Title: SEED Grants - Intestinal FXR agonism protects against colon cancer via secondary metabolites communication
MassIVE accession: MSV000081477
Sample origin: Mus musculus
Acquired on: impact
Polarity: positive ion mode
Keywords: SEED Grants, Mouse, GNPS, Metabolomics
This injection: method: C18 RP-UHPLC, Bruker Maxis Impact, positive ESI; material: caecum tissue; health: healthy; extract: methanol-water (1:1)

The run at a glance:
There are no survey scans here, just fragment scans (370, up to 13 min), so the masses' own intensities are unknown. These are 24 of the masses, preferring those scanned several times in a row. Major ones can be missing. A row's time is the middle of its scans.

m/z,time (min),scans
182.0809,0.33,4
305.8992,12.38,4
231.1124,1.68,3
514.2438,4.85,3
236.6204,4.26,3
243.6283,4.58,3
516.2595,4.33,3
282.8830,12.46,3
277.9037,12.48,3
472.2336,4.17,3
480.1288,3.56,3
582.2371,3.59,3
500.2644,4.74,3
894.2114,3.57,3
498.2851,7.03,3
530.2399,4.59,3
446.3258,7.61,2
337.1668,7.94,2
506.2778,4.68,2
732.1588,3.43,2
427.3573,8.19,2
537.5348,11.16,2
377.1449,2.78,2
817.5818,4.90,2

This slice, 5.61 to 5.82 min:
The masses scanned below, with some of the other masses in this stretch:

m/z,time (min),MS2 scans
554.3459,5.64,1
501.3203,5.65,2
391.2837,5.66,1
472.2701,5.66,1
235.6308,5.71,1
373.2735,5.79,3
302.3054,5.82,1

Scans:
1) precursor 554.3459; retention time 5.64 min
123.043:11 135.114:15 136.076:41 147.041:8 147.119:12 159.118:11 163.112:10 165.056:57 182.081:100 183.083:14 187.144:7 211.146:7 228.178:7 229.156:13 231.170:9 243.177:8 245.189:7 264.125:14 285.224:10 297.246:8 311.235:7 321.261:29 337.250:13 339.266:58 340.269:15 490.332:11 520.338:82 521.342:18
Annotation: Ion C33H48NO6+, likely [M+H]+ of C33H47NO6; structure open. Likely class: Steroids and steroid derivatives.
Annotated peaks:
123.043: C7H7O2+
136.076: C8H10NO+
163.112: C11H15O+
165.056: C12H7N+•
182.081: C9H12NO3+
245.189: C17H25O+
311.235: C22H31O+
339.266: C24H35O+

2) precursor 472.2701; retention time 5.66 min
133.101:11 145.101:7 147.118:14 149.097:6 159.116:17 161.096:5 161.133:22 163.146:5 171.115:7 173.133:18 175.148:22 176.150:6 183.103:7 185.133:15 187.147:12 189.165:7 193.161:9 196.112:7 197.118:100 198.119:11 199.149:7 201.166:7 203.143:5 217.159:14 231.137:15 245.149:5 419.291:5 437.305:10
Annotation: Best ion formula, uncertain: C27H38NO6+. A better scan would help confirm this.
Candidates for C27H34O6 [M+NH4]+, with the chance of each:
C=C1CCC2C(C)(CO)C(O)CCC2(C)C1CC=C1C(=O)OCC1OC(=O)c1ccccc1: 17%
other: 83%
Annotated peaks:
133.101: C10H13+
145.101: C11H13+
149.097: C10H13O+
159.116: C12H15+
161.096: C11H13O+
161.133: C12H17+
173.133: C13H17+
175.148: C13H19+
185.133: C14H17+
187.147: C14H19+
196.112: C14H14N+
203.143: C14H19O+
217.159: C15H21O+
231.137: C15H19O2+

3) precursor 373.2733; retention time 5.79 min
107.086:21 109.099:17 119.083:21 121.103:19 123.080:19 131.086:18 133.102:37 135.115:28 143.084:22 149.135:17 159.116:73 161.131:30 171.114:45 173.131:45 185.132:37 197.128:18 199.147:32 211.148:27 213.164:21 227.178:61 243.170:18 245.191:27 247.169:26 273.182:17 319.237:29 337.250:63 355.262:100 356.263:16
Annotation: The ion is C24H37O3+.

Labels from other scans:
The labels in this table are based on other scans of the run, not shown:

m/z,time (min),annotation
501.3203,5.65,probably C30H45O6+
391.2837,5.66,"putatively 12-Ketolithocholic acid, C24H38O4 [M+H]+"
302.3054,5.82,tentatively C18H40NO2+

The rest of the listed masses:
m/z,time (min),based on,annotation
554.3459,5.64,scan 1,probably C33H47NO6 [M+H]+
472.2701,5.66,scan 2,tentatively C27H38NO6+
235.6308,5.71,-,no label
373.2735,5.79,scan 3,probably C24H37O3+